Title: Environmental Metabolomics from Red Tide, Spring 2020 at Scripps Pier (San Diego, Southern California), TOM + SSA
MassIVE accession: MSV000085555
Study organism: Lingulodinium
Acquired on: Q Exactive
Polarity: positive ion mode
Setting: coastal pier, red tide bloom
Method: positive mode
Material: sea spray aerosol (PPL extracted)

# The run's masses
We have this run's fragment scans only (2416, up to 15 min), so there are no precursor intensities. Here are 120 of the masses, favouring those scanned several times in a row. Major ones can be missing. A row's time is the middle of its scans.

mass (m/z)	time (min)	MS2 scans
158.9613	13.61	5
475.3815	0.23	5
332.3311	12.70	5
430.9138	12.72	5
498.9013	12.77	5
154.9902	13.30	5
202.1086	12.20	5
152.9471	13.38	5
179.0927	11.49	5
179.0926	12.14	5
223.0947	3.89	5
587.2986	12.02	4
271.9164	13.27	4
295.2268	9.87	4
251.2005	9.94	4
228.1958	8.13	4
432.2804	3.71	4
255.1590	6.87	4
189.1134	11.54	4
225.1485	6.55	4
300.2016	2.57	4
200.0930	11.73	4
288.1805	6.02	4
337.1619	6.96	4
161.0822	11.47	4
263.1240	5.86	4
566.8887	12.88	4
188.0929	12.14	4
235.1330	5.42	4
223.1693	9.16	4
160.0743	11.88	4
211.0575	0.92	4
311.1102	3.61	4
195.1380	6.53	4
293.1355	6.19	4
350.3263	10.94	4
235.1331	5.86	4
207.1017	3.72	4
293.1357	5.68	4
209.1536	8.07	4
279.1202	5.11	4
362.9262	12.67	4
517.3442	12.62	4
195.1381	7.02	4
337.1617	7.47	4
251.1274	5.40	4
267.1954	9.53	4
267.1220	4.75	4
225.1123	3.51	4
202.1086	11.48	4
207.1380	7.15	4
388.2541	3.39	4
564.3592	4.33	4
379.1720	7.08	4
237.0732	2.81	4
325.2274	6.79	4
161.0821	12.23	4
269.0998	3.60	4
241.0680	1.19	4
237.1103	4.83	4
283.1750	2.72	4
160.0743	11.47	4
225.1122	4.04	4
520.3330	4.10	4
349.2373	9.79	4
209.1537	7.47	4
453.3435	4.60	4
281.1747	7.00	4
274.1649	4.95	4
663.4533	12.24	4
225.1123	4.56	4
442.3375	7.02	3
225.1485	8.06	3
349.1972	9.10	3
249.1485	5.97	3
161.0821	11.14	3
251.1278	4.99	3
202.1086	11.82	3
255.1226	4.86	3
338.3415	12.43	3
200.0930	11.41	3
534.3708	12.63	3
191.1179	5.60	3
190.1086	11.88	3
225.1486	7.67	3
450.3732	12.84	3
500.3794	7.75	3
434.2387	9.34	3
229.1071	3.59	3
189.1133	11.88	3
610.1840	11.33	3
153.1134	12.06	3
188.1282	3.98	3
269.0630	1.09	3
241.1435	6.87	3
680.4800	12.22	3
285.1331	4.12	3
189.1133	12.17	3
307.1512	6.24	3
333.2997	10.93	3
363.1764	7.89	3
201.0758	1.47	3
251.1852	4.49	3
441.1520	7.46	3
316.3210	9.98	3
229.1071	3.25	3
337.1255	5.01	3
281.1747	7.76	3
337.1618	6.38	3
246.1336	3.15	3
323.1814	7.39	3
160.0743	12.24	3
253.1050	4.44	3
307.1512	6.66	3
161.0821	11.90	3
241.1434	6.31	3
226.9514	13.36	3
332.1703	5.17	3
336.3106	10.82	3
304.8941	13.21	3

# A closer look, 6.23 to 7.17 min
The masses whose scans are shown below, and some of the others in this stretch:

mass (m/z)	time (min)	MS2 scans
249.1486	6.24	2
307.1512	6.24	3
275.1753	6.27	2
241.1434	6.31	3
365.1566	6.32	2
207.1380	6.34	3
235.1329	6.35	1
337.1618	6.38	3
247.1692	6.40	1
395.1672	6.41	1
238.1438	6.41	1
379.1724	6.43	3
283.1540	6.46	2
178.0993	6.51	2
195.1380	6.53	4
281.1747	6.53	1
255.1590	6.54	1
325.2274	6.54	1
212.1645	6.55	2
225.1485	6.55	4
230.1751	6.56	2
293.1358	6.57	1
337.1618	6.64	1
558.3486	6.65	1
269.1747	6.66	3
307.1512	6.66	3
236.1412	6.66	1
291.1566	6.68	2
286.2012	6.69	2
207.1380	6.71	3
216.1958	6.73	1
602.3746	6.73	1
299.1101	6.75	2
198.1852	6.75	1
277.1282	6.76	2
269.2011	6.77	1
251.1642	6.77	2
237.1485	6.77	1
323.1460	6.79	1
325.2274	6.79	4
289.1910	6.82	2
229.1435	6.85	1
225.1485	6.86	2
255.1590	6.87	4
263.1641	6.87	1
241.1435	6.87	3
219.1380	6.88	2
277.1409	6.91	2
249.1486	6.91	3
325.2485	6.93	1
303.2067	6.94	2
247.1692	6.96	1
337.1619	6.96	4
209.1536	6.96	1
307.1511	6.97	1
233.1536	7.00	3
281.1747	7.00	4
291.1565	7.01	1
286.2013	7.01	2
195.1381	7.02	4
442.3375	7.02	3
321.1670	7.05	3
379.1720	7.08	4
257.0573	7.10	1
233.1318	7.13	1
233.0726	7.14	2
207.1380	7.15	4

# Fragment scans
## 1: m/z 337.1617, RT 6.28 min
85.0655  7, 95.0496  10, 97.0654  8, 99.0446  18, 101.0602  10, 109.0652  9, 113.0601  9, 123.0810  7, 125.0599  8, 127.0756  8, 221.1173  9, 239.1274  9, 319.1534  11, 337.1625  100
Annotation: Ion formula probably C16H26NaO6+. Estimated probability 0.61.
Peak assignments: 337.1625 C16H26NaO6+ precursor | 319.1534 C16H24NaO5+ (loss of H2O) | 239.1274 C13H19O4+ (loss of C3H7NaO2) | 221.1173 C13H17O3+ | 127.0756 C7H11O2+ | 125.0599 C7H9O2+ | 113.0601 C6H9O2+ | 109.0652 C7H9O+ | 101.0602 C5H9O2+ | 99.0446 C5H7O2+ | 97.0654 C6H9O+ | 95.0496 C6H7O+ | 85.0655 C5H9O+

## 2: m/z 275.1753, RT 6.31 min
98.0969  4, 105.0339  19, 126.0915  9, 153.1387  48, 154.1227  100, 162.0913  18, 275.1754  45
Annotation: [M+H]+ of C16H22N2O2; best candidate, uncertain: N-[3-(2-oxoazepan-1-yl)propyl]benzamide, O=C(NCCCN1CCCCCC1=O)c1ccccc1. Estimated probability 0.66.
Possible structures for C16H22N2O2 [M+H]+ (probability): 0.66 N-[3-(2-oxoazepan-1-yl)propyl]benzamide, O=C(NCCCN1CCCCCC1=O)c1ccccc1 | 0.34 not listed
Peak assignments: 275.1754 C16H23N2O2+ precursor | 162.0913 C10H12NO+ | 154.1227 C9H16NO+ | 153.1387 C9H17N2+ | 126.0915 C7H12NO+ | 105.0339 C7H5O+

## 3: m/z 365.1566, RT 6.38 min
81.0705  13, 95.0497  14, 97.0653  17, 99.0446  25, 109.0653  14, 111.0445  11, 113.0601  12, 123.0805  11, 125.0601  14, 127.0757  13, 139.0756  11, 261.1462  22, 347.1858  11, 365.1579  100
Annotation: Likely formula C17H26O7 ([M+Na]+, ion C17H26NaO7+). Estimated probability 0.81.
Peak assignments: 365.1579 C17H26NaO7+ precursor | 261.1462 C14H22NaO3+ | 139.0756 C8H11O2+ | 127.0757 C7H11O2+ | 125.0601 C7H9O2+ | 113.0601 C6H9O2+ | 111.0445 C6H7O2+ | 109.0653 C7H9O+ | 99.0446 C5H7O2+ | 97.0653 C6H9O+ | 95.0497 C6H7O+ | 81.0705 C6H9+

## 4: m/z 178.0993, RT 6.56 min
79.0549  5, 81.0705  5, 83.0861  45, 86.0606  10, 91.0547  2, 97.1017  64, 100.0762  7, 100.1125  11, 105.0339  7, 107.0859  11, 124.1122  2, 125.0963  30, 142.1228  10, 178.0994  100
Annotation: [M+H]+ of C8H16ClNO; best candidate, uncertain: 8-chlorooctanamide, NC(=O)CCCCCCCCl. Estimated probability 0.64. Likely class: Fatty Acyls.
Possible structures for C8H16ClNO [M+H]+ (probability): 0.64 8-chlorooctanamide, NC(=O)CCCCCCCCl | 0.36 not listed
Peak assignments: 178.0994 C8H17ClNO+ precursor | 142.1228 C8H16NO+ (loss of HCl) | 100.1125 C6H14N+ (loss of C2H3ClO) | 100.0762 C5H10NO+ (loss of C3H7Cl) | 97.1017 C7H13+ (loss of CH4ClNO) | 86.0606 C4H8NO+ (loss of C4H9Cl) | 83.0861 C6H11+ (loss of C2H6ClNO) | 81.0705 C6H9+ | 79.0549 C6H7+

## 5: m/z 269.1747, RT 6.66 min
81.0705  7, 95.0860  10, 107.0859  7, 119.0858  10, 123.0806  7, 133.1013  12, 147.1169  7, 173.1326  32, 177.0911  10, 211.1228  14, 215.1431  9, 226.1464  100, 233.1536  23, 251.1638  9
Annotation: Likely formula C15H24O4 ([M+H]+, ion C15H25O4+). Much of the strong signal is not assigned to this ion.

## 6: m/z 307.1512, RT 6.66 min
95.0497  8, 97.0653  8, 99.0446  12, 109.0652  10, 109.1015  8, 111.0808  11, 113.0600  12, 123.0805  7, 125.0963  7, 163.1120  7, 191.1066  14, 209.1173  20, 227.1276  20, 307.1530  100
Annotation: Likely formula C15H24O5 ([M+Na]+, ion C15H24NaO5+). Estimated probability 0.82.
Peak assignments: 307.1530 C15H24NaO5+ precursor | 227.1276 C12H19O4+ (loss of C3H5NaO) | 209.1173 C12H17O3+ (loss of C3H7NaO2) | 191.1066 C12H15O2+ | 163.1120 C11H15O+ | 125.0963 C8H13O+ | 113.0600 C6H9O2+ | 111.0808 C7H11O+ | 109.1015 C8H13+ | 109.0652 C7H9O+ | 99.0446 C5H7O2+ | 97.0653 C6H9O+ | 95.0497 C6H7O+

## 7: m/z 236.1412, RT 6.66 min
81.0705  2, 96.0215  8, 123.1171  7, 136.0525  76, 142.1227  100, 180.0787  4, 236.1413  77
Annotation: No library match. Candidate ion formulas, none certain: C11H23ClNO2+ 0.09. Low-mass fragments fit 142.1227 C8H16NO+, 123.1171 C9H15+.

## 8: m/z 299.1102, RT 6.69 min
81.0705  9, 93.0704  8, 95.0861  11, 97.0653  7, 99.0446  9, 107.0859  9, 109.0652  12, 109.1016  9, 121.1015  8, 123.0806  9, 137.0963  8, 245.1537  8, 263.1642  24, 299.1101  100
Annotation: Ion formula probably C12H20NaO7+. Estimated probability 0.87.
Peak assignments: 299.1101 C12H20NaO7+ precursor | 137.0963 C9H13O+ | 109.1016 C8H13+ | 109.0652 C7H9O+ | 107.0859 C8H11+ | 99.0446 C5H7O2+ | 97.0653 C6H9O+ | 95.0861 C7H11+ | 93.0704 C7H9+ | 81.0705 C6H9+

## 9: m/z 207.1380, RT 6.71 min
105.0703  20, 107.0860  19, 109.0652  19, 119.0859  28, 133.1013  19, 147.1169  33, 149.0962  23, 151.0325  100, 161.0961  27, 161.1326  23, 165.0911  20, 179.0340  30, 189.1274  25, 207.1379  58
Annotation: The ion is C13H19O2+. Estimated probability 1.00.
Peak assignments: 207.1379 C13H19O2+ precursor | 189.1274 C13H17O+ (loss of H2O) | 165.0911 C10H13O2+ (loss of C3H6) | 161.1326 C12H17+ (loss of CH2O2) | 161.0961 C11H13O+ (loss of C2H6O) | 149.0962 C10H13O+ (loss of C3H6O) | 147.1169 C11H15+ (loss of C2H4O2) | 133.1013 C10H13+ (loss of C3H6O2) | 119.0859 C9H11+ (loss of C4H8O2) | 109.0652 C7H9O+ (loss of C6H10O) | 107.0860 C8H11+ | 105.0703 C8H9+

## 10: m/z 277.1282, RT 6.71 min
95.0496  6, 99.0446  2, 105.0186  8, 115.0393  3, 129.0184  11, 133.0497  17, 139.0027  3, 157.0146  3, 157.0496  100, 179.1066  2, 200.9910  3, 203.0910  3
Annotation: Neutral formula C12H20O7 ([M+H]+); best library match Triethyl citrate, SMILES C(=O)(OCC)C(O)(CC(=O)OCC)CC(=O)OCC.
Peak assignments: 203.0910 C9H15O5+ (loss of C3H6O2) | 157.0496 C7H9O4+ | 133.0497 C5H9O4+ | 129.0184 C5H5O4+ | 115.0393 C5H7O3+ | 105.0186 C3H5O4+

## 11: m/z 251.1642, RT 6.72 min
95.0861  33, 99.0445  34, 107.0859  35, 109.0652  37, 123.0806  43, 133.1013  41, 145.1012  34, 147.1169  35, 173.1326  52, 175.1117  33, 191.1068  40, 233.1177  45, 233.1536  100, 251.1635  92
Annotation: Likely formula C15H22O3 ([M+H]+, ion C15H23O3+). Estimated probability 0.81.
Peak assignments: 251.1635 C15H23O3+ precursor | 233.1536 C15H21O2+ (loss of H2O) | 191.1068 C12H15O2+ (loss of C3H8O) | 175.1117 C12H15O+ (loss of C3H8O2) | 173.1326 C13H17+ (loss of C2H6O3) | 147.1169 C11H15+ | 145.1012 C11H13+ | 133.1013 C10H13+ | 109.0652 C7H9O+ | 107.0859 C8H11+ | 99.0445 C5H7O2+ | 95.0861 C7H11+

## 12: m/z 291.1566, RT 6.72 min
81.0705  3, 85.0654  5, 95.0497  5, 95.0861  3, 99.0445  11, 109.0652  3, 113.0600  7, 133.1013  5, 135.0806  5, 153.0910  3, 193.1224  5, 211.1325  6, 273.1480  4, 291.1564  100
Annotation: Elutes with scan 5, and together they fit one molecule, C15H24O4, as [M+H]+ there and [M+Na]+ here. The ion is then C15H24NaO4+.
Peak assignments: 291.1564 C15H24NaO4+ precursor | 211.1325 C12H19O3+ (loss of C3H5NaO) | 193.1224 C12H17O2+ (loss of C3H7NaO2) | 153.0910 C9H13O2+ | 133.1013 C10H13+ | 113.0600 C6H9O2+ | 109.0652 C7H9O+ | 99.0445 C5H7O2+ | 95.0861 C7H11+ | 95.0497 C6H7O+ | 85.0654 C5H9O+ | 81.0705 C6H9+

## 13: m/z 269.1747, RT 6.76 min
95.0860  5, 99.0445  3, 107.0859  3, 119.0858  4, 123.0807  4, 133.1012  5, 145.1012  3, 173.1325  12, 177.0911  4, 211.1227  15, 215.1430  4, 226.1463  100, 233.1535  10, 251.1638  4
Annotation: Likely formula C15H24O4 ([M+H]+, ion C15H25O4+). Much of the strong signal is not assigned to this ion.

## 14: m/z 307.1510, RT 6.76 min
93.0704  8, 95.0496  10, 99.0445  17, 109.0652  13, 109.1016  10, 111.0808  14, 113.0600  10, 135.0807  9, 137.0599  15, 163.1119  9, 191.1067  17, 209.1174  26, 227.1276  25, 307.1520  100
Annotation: Likely formula C15H24O5 ([M+Na]+, ion C15H24NaO5+). Estimated probability 0.81.
Peak assignments: 307.1520 C15H24NaO5+ precursor | 227.1276 C12H19O4+ (loss of C3H5NaO) | 209.1174 C12H17O3+ (loss of C3H7NaO2) | 191.1067 C12H15O2+ | 163.1119 C11H15O+ | 137.0599 C8H9O2+ | 113.0600 C6H9O2+ | 111.0808 C7H11O+ | 109.1016 C8H13+ | 109.0652 C7H9O+ | 99.0445 C5H7O2+ | 95.0496 C6H7O+ | 93.0704 C7H9+

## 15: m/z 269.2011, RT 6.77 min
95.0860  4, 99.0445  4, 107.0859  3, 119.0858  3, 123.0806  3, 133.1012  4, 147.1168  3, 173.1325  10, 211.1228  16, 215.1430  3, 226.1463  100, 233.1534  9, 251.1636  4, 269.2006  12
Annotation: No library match. Candidate ion formulas, none certain: C18H25N2+ 0.66. The first would be C18H24N2 as [M+H]+. If C18H25N2+: peaks explained: 211.1228 C14H15N2+, 173.1325 C13H17+, 133.1012 C10H13+, 95.0860 C7H11+.

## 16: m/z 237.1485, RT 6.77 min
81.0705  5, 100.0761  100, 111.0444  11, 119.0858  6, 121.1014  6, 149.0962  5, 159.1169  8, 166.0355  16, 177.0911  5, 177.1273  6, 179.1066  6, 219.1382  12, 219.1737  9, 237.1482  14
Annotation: Likely formula C14H20O3 ([M+H]+, ion C14H21O3+). Much of the strong signal is not assigned to this ion.

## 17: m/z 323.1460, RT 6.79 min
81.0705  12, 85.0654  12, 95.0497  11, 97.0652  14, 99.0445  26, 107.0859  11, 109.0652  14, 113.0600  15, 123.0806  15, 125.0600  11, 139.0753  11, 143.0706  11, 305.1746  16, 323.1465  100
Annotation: Ion formula probably C15H24NaO6+. Estimated probability 0.72.
Peak assignments: 323.1465 C15H24NaO6+ precursor | 143.0706 C7H11O3+ | 139.0753 C8H11O2+ | 125.0600 C7H9O2+ | 113.0600 C6H9O2+ | 109.0652 C7H9O+ | 107.0859 C8H11+ | 99.0445 C5H7O2+ | 97.0652 C6H9O+ | 95.0497 C6H7O+ | 85.0654 C5H9O+ | 81.0705 C6H9+

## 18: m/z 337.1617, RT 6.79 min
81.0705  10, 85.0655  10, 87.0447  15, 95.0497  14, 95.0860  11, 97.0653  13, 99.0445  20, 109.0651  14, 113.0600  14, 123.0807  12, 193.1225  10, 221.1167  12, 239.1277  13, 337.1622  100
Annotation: Ion formula probably C16H26NaO6+. Estimated probability 0.61.
Peak assignments: 337.1622 C16H26NaO6+ precursor | 239.1277 C13H19O4+ (loss of C3H7NaO2) | 193.1225 C12H17O2+ | 113.0600 C6H9O2+ | 109.0651 C7H9O+ | 99.0445 C5H7O2+ | 97.0653 C6H9O+ | 95.0860 C7H11+ | 95.0497 C6H7O+ | 87.0447 C4H7O2+ | 85.0655 C5H9O+ | 81.0705 C6H9+

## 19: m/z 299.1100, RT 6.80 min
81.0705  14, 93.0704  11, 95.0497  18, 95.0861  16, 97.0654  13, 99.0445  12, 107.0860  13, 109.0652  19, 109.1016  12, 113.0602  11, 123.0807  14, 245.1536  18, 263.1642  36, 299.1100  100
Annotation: Comes out with scan 10, and the two masses fit one molecule, C12H20O7, as [M+H]+ there and [M+Na]+ here. So this ion is probably C12H20NaO7+.
Peak assignments: 299.1100 C12H20NaO7+ precursor | 113.0602 C6H9O2+ | 109.1016 C8H13+ | 109.0652 C7H9O+ | 107.0860 C8H11+ | 99.0445 C5H7O2+ | 97.0654 C6H9O+ | 95.0861 C7H11+ | 95.0497 C6H7O+ | 93.0704 C7H9+ | 81.0705 C6H9+

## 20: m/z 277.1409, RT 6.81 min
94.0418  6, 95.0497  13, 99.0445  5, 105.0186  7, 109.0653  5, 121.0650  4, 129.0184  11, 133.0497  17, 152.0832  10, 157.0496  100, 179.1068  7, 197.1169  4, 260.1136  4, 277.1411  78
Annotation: Ion formula probably C14H22NaO4+. Another ion of the same compound would help confirm this. Estimated probability 0.73.
Peak assignments: 277.1411 C14H22NaO4+ precursor | 179.1068 C11H15O2+ (loss of C3H7NaO2) | 157.0496 C7H9O4+ | 133.0497 C5H9O4+ | 129.0184 C5H5O4+ | 121.0650 C8H9O+ | 109.0653 C7H9O+ | 105.0186 C3H5O4+ | 99.0445 C5H7O2+ | 95.0497 C6H7O+

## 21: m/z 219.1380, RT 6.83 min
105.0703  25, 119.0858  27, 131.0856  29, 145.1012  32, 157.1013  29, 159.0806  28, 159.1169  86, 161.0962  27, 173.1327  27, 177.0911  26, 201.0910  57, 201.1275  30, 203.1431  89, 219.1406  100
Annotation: The ion is C14H19O2+. Estimated probability 1.00.
Peak assignments: 219.1406 C14H19O2+ precursor | 201.1275 C14H17O+ (loss of H2O) | 177.0911 C11H13O2+ (loss of C3H6) | 173.1327 C13H17+ (loss of CH2O2) | 161.0962 C11H13O+ (loss of C3H6O) | 159.1169 C12H15+ (loss of C2H4O2) | 159.0806 C11H11O+ (loss of C3H8O) | 157.1013 C12H13+ (loss of C2H6O2) | 145.1012 C11H13+ (loss of C3H6O2) | 131.0856 C10H11+ (loss of C4H8O2) | 119.0858 C9H11+ | 105.0703 C8H9+

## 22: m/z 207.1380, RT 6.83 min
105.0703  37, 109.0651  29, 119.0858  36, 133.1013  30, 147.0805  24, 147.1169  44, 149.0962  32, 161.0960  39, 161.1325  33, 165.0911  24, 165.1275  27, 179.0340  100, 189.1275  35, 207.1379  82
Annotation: The ion is C13H19O2+. May be an in-source fragment. Estimated probability 1.00.
Peak assignments: 207.1379 C13H19O2+ precursor | 189.1275 C13H17O+ (loss of H2O) | 165.1275 C11H17O+ (loss of C2H2O) | 165.0911 C10H13O2+ (loss of C3H6) | 161.1325 C12H17+ (loss of CH2O2) | 161.0960 C11H13O+ (loss of C2H6O) | 149.0962 C10H13O+ (loss of C3H6O) | 147.1169 C11H15+ (loss of C2H4O2) | 147.0805 C10H11O+ (loss of C3H8O) | 133.1013 C10H13+ (loss of C3H6O2) | 119.0858 C9H11+ (loss of C4H8O2) | 109.0651 C7H9O+ (loss of C6H10O) | 105.0703 C8H9+

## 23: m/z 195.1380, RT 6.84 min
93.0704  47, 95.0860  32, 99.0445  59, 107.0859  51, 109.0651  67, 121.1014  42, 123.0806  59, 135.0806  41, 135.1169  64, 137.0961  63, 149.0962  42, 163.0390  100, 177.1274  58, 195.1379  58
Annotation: The ion is C12H19O2+. May be an in-source fragment. Estimated probability 1.00.
Peak assignments: 195.1379 C12H19O2+ precursor | 177.1274 C12H17O+ (loss of H2O) | 149.0962 C10H13O+ (loss of C2H6O) | 137.0961 C9H13O+ (loss of C3H6O) | 135.1169 C10H15+ (loss of C2H4O2) | 109.0651 C7H9O+ (loss of C5H10O) | 107.0859 C8H11+ (loss of C4H8O2) | 99.0445 C5H7O2+ (loss of C7H12) | 95.0860 C7H11+ | 93.0704 C7H9+

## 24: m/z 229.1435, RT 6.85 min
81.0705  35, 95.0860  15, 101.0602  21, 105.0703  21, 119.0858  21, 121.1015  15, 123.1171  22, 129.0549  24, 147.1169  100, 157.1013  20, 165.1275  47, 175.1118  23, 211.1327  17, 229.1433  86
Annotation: Probably FA 12:2;O2, C12H20O4, as [M+H]+. Estimated probability 0.73.
Peak assignments: 229.1433 C12H21O4+ precursor | 211.1327 C12H19O3+ (loss of H2O) | 175.1118 C12H15O+ (loss of 3 H2O) | 165.1275 C11H17O+ (loss of CH2O2 + H2O) | 157.1013 C12H13+ | 147.1169 C11H15+ | 129.0549 C6H9O3+ | 123.1171 C9H15+ | 119.0858 C9H11+ | 105.0703 C8H9+ | 101.0602 C5H9O2+ | 95.0860 C7H11+ | 81.0705 C6H9+

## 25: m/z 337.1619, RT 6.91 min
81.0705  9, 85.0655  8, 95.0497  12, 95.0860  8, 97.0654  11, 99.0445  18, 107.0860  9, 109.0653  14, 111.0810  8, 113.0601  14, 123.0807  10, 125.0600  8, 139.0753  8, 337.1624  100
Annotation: Ion formula probably C16H26NaO6+. Estimated probability 0.61.
Peak assignments: 337.1624 C16H26NaO6+ precursor | 139.0753 C8H11O2+ | 125.0600 C7H9O2+ | 113.0601 C6H9O2+ | 111.0810 C7H11O+ | 109.0653 C7H9O+ | 107.0860 C8H11+ | 99.0445 C5H7O2+ | 97.0654 C6H9O+ | 95.0860 C7H11+ | 95.0497 C6H7O+ | 85.0655 C5H9O+ | 81.0705 C6H9+

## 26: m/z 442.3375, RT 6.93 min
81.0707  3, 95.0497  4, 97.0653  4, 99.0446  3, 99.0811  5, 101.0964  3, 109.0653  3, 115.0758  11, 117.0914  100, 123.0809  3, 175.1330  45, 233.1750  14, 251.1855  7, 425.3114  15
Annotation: [M+NH4]+ of C21H44O8; probably PPG (7), CC(O)COC(C)COC(C)COC(C)COC(C)COC(C)COC(C)CO or a near isomer. Estimated probability 0.79.
Possible structures for C21H44O8 [M+NH4]+ (probability): 0.43 PPG (7), CC(O)COC(C)COC(C)COC(C)COC(C)COC(C)COC(C)CO | 0.10 OCCCOCCCOCCCOCCCOCCCOCCCOCCCO | 0.07 CC(O)COCC(C)OCC(C)OCC(C)OCC(C)OCC(C)OCC(C)O | 0.40 not listed
Peak assignments: 425.3114 C21H45O8+ (loss of NH3) | 251.1855 C12H27O5+ | 233.1750 C12H25O4+ | 175.1330 C9H19O3+ | 117.0914 C6H13O2+ | 115.0758 C6H11O2+ | 99.0811 C6H11O+ | 97.0653 C6H9O+

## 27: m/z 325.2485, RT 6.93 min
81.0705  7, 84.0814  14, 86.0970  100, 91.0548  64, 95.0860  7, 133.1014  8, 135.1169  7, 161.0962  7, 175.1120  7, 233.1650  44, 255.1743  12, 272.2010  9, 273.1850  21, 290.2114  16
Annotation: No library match. Candidate ion formulas, none certain: C18H33N2O3+ 0.90. The first would be C18H32N2O3 as [M+H]+. If C18H33N2O3+: fragment formulas: 290.2114 C18H28NO2+, 272.2010 C18H26NO+, 175.1120 C12H15O+, 161.0962 C11H13O+, 135.1169 C10H15+, 133.1014 C10H13+, 95.0860 C7H11+, 91.0548 C7H7+, 86.0970 C5H12N+, 84.0814 C5H10N+, 81.0705 C6H9+. Losses from the precursor: H2O + NH3 to 290.2114.

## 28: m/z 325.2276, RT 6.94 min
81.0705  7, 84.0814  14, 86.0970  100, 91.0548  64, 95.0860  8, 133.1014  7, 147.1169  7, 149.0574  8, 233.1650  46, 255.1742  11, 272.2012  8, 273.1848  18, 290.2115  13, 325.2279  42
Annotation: [M]+ of C21H29N2O, probably Denatonium, CC[N+](CC)(CC(=O)Nc1c(C)cccc1C)Cc1ccccc1. Estimated probability 0.82.
Possible structures for C21H29N2O [M]+ (probability): 0.82 Denatonium, CC[N+](CC)(CC(=O)Nc1c(C)cccc1C)Cc1ccccc1 | 0.18 not listed
Peak assignments: 325.2279 C21H29N2O+ precursor | 272.2012 C18H26NO+ (loss of C3H3N) | 255.1742 C18H23O+ (loss of C3H6N2) | 233.1650 C14H21N2O+ (loss of C7H8) | 147.1169 C11H15+ | 133.1014 C10H13+ | 95.0860 C7H11+ | 91.0548 C7H7+ benzyl/tropylium | 86.0970 C5H12N+ | 84.0814 C5H10N+ | 81.0705 C6H9+

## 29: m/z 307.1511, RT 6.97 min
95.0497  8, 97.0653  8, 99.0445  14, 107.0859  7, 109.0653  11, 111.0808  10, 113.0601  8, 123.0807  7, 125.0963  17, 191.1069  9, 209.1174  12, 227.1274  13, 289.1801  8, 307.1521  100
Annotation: Likely formula C15H24O5 ([M+Na]+, ion C15H24NaO5+). Estimated probability 0.82.
Peak assignments: 307.1521 C15H24NaO5+ precursor | 227.1274 C12H19O4+ (loss of C3H5NaO) | 209.1174 C12H17O3+ (loss of C3H7NaO2) | 191.1069 C12H15O2+ | 125.0963 C8H13O+ | 113.0601 C6H9O2+ | 111.0808 C7H11O+ | 109.0653 C7H9O+ | 107.0859 C8H11+ | 99.0445 C5H7O2+ | 97.0653 C6H9O+ | 95.0497 C6H7O+

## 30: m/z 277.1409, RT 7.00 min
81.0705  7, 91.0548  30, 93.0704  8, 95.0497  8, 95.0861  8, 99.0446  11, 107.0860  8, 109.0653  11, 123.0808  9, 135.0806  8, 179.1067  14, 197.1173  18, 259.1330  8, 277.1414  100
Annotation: The ion is C14H22NaO4+. Another ion of the same compound would help confirm this. Estimated probability 0.98.
Peak assignments: 277.1414 C14H22NaO4+ precursor | 197.1173 C11H17O3+ (loss of C3H5NaO) | 179.1067 C11H15O2+ (loss of C3H7NaO2) | 109.0653 C7H9O+ | 107.0860 C8H11+ | 99.0446 C5H7O2+ | 95.0861 C7H11+ | 95.0497 C6H7O+ | 93.0704 C7H9+ | 91.0548 C7H7+ | 81.0705 C6H9+

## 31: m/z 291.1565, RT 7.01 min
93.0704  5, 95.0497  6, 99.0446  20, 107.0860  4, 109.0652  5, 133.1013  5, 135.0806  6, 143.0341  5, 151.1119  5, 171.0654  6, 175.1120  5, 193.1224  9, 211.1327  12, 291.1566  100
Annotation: Likely formula C15H24O4 ([M+Na]+, ion C15H24NaO4+). Estimated probability 0.82.
Peak assignments: 291.1566 C15H24NaO4+ precursor | 211.1327 C12H19O3+ (loss of C3H5NaO) | 193.1224 C12H17O2+ (loss of C3H7NaO2) | 175.1120 C12H15O+ | 171.0654 C8H11O4+ | 151.1119 C10H15O+ | 143.0341 C6H7O4+ | 133.1013 C10H13+ | 109.0652 C7H9O+ | 107.0860 C8H11+ | 99.0446 C5H7O2+ | 95.0497 C6H7O+ | 93.0704 C7H9+

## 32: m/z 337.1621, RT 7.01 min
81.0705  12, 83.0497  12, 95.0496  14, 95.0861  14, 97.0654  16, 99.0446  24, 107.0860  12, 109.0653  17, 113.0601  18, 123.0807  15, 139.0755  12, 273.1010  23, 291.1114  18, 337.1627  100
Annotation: Ion formula probably C16H26NaO6+. This scan alone may not settle the call. Estimated probability 0.72.
Peak assignments: 337.1627 C16H26NaO6+ precursor | 139.0755 C8H11O2+ | 113.0601 C6H9O2+ | 109.0653 C7H9O+ | 107.0860 C8H11+ | 99.0446 C5H7O2+ | 97.0654 C6H9O+ | 95.0861 C7H11+ | 95.0496 C6H7O+ | 83.0497 C5H7O+ | 81.0705 C6H9+

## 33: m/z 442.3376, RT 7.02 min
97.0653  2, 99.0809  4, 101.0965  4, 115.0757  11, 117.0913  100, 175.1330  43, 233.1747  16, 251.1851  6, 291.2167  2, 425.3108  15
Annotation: [M+NH4]+ of C21H44O8, probably PPG (7), CC(O)COC(C)COC(C)COC(C)COC(C)COC(C)COC(C)CO. Estimated probability 0.75.
Possible structures for C21H44O8 [M+NH4]+ (probability): 0.75 PPG (7), CC(O)COC(C)COC(C)COC(C)COC(C)COC(C)COC(C)CO | 0.04 CC(O)COCC(C)OCC(C)OCC(C)OCC(C)OCC(C)OCC(C)O | 0.21 not listed
Peak assignments: 425.3108 C21H45O8+ (loss of NH3) | 251.1851 C12H27O5+ | 233.1747 C12H25O4+ | 175.1330 C9H19O3+ | 117.0913 C6H13O2+ | 115.0757 C6H11O2+ | 99.0809 C6H11O+

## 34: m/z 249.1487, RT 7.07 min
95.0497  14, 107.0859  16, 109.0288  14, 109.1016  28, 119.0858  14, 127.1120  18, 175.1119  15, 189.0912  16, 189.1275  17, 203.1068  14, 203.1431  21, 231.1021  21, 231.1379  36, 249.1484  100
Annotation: Likely formula C15H20O3 ([M+H]+, ion C15H21O3+). Estimated probability 0.80. Likely class: Prenol lipids.
Peak assignments: 249.1484 C15H21O3+ precursor | 231.1379 C15H19O2+ (loss of H2O) | 203.1431 C14H19O+ (loss of CH2O2) | 203.1068 C13H15O2+ (loss of C2H6O) | 189.1275 C13H17O+ (loss of C2H4O2) | 189.0912 C12H13O2+ (loss of C3H8O) | 175.1119 C12H15O+ (loss of C3H6O2) | 127.1120 C8H15O+ | 119.0858 C9H11+ | 109.1016 C8H13+ | 109.0288 C6H5O2+ | 107.0859 C8H11+ | 95.0497 C6H7O+

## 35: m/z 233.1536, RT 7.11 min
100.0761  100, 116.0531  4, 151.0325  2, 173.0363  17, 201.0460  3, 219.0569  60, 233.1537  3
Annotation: The ion is C15H21O2+. This scan alone may not settle the call. Much of the strong signal is not assigned to this ion.

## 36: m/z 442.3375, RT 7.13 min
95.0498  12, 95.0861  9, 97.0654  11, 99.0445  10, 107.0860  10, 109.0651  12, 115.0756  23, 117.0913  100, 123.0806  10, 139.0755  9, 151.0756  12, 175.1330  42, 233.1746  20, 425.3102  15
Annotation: [M+NH4]+ of C21H44O8; probably PPG (7), CC(O)COC(C)COC(C)COC(C)COC(C)COC(C)COC(C)CO or a near isomer. Estimated probability 0.77.
Possible structures for C21H44O8 [M+NH4]+ (probability): 0.42 PPG (7), CC(O)COC(C)COC(C)COC(C)COC(C)COC(C)COC(C)CO | 0.10 OCCCOCCCOCCCOCCCOCCCOCCCOCCCO | 0.07 CC(O)COCC(C)OCC(C)OCC(C)OCC(C)OCC(C)OCC(C)O | 0.41 not listed
Peak assignments: 233.1746 C12H25O4+ | 175.1330 C9H19O3+ | 151.0756 C9H11O2+ | 139.0755 C8H11O2+ | 117.0913 C6H13O2+ | 115.0756 C6H11O2+ | 109.0651 C7H9O+ | 107.0860 C8H11+ | 99.0445 C5H7O2+ | 97.0654 C6H9O+ | 95.0861 C7H11+ | 95.0498 C6H7O+

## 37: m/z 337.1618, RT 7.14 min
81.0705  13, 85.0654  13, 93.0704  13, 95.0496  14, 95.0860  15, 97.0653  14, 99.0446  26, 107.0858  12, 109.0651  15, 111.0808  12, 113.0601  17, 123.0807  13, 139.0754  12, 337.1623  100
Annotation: Ion formula probably C16H26NaO6+. Another ion of the same compound would help confirm this. Estimated probability 0.83.
Peak assignments: 337.1623 C16H26NaO6+ precursor | 139.0754 C8H11O2+ | 113.0601 C6H9O2+ | 111.0808 C7H11O+ | 109.0651 C7H9O+ | 107.0858 C8H11+ | 99.0446 C5H7O2+ | 97.0653 C6H9O+ | 95.0860 C7H11+ | 95.0496 C6H7O+ | 93.0704 C7H9+ | 85.0654 C5H9O+ | 81.0705 C6H9+

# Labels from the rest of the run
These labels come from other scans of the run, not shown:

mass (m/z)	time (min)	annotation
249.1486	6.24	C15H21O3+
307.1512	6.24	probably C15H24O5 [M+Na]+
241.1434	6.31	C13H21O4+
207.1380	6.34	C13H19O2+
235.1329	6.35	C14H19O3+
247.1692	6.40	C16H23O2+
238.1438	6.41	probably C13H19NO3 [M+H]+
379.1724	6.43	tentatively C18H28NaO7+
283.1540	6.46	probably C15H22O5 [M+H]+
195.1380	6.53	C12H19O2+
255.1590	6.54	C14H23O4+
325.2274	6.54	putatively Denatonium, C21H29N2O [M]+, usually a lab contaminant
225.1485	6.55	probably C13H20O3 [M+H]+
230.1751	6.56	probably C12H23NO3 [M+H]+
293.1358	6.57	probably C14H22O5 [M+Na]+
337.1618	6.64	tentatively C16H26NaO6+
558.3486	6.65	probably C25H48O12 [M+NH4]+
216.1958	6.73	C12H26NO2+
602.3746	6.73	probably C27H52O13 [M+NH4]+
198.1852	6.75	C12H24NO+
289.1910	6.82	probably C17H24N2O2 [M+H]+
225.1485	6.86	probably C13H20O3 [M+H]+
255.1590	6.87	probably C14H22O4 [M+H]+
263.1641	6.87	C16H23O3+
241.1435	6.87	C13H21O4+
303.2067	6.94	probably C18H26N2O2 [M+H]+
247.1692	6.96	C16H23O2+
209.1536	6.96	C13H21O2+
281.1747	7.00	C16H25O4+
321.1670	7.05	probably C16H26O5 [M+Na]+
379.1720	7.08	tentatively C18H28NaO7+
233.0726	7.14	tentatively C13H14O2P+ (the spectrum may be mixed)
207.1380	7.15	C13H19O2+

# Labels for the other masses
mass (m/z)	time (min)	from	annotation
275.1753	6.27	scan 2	tentatively N-[3-(2-oxoazepan-1-yl)propyl]benzamide, C16H22N2O2 [M+H]+
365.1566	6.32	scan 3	probably C17H26O7 [M+Na]+
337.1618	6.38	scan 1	tentatively C16H26NaO6+
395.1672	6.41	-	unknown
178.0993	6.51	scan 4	tentatively 8-chlorooctanamide, C8H16ClNO [M+H]+
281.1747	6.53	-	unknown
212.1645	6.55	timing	probably [M+H-H2O]+ of the molecule that gives 230.1751 (C12H23NO3)
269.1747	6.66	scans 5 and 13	probably C15H24O4 [M+H]+ (the spectrum may be mixed)
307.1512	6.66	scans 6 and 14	probably C15H24O5 [M+Na]+
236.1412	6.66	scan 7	unknown
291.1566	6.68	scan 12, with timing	probably [M+Na]+ of the molecule that gives 269.1747 (C15H24O4)
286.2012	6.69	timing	probably [M+NH4]+ of the molecule that gives 269.1747 (C15H24O4)
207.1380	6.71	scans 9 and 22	C13H19O2+
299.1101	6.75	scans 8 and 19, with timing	probably [M+Na]+ of the molecule that gives 277.1282 (putatively Triethyl citrate), usually a lab contaminant
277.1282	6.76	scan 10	putatively Triethyl citrate, C12H20O7 [M+H]+, usually a lab contaminant
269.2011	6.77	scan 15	unknown
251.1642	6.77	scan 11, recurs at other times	probably C15H22O3 [M+H]+ (perhaps background, or a peak's tail)
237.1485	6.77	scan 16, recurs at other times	probably C14H20O3 [M+H]+ (the spectrum may be mixed) (perhaps background, or a peak's tail)
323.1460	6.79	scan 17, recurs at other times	tentatively C15H24NaO6+ (perhaps background, or a peak's tail)
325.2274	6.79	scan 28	likely Denatonium, C21H29N2O [M]+, usually a lab contaminant
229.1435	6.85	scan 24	likely FA 12:2;O2, C12H20O4 [M+H]+
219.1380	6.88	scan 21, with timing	probably [M+H-2H2O]+ of the molecule that gives 255.1590 (C14H22O4)
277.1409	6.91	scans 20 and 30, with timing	probably [M+Na]+ of the molecule that gives 255.1590 (C14H22O4)
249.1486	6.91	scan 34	probably C15H20O3 [M+H]+
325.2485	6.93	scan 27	unknown
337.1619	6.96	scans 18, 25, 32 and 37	tentatively C16H26NaO6+
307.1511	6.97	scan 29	probably C15H24O5 [M+Na]+
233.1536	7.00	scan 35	probably C15H21O2+ (the spectrum may be mixed)
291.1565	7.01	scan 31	probably C15H24O4 [M+Na]+
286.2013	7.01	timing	probably [M+NH4]+ of the molecule that gives 291.1565 (C15H24O4)
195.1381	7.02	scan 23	C12H19O2+
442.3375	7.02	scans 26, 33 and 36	likely PPG (7) or an isomer, C21H44O8 [M+NH4]+, usually a lab contaminant
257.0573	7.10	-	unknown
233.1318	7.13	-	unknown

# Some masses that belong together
- At 6.56 min, 2 masses probably come from one molecule, C12H23NO3: 230.1751 [M+H]+ and 212.1645 [M+H-H2O]+.
- At 6.66 min, 3 masses probably come from one molecule, C15H24O4: 269.1747 [M+H]+, 291.1566 [M+Na]+ and 286.2012 [M+NH4]+.
- At 6.76 min, 2 masses probably come from one molecule, putatively Triethyl citrate (C12H20O7), usually a lab contaminant: 277.1282 [M+H]+ and 299.1101 [M+Na]+.
- At 6.87 min, 3 masses probably come from one molecule, C14H22O4: 255.1590 [M+H]+, 277.1409 [M+Na]+ and 219.1380 [M+H-2H2O]+.
- At 7.01 min, 2 masses probably come from one molecule, C15H24O4: 291.1565 [M+Na]+ and 286.2013 [M+NH4]+.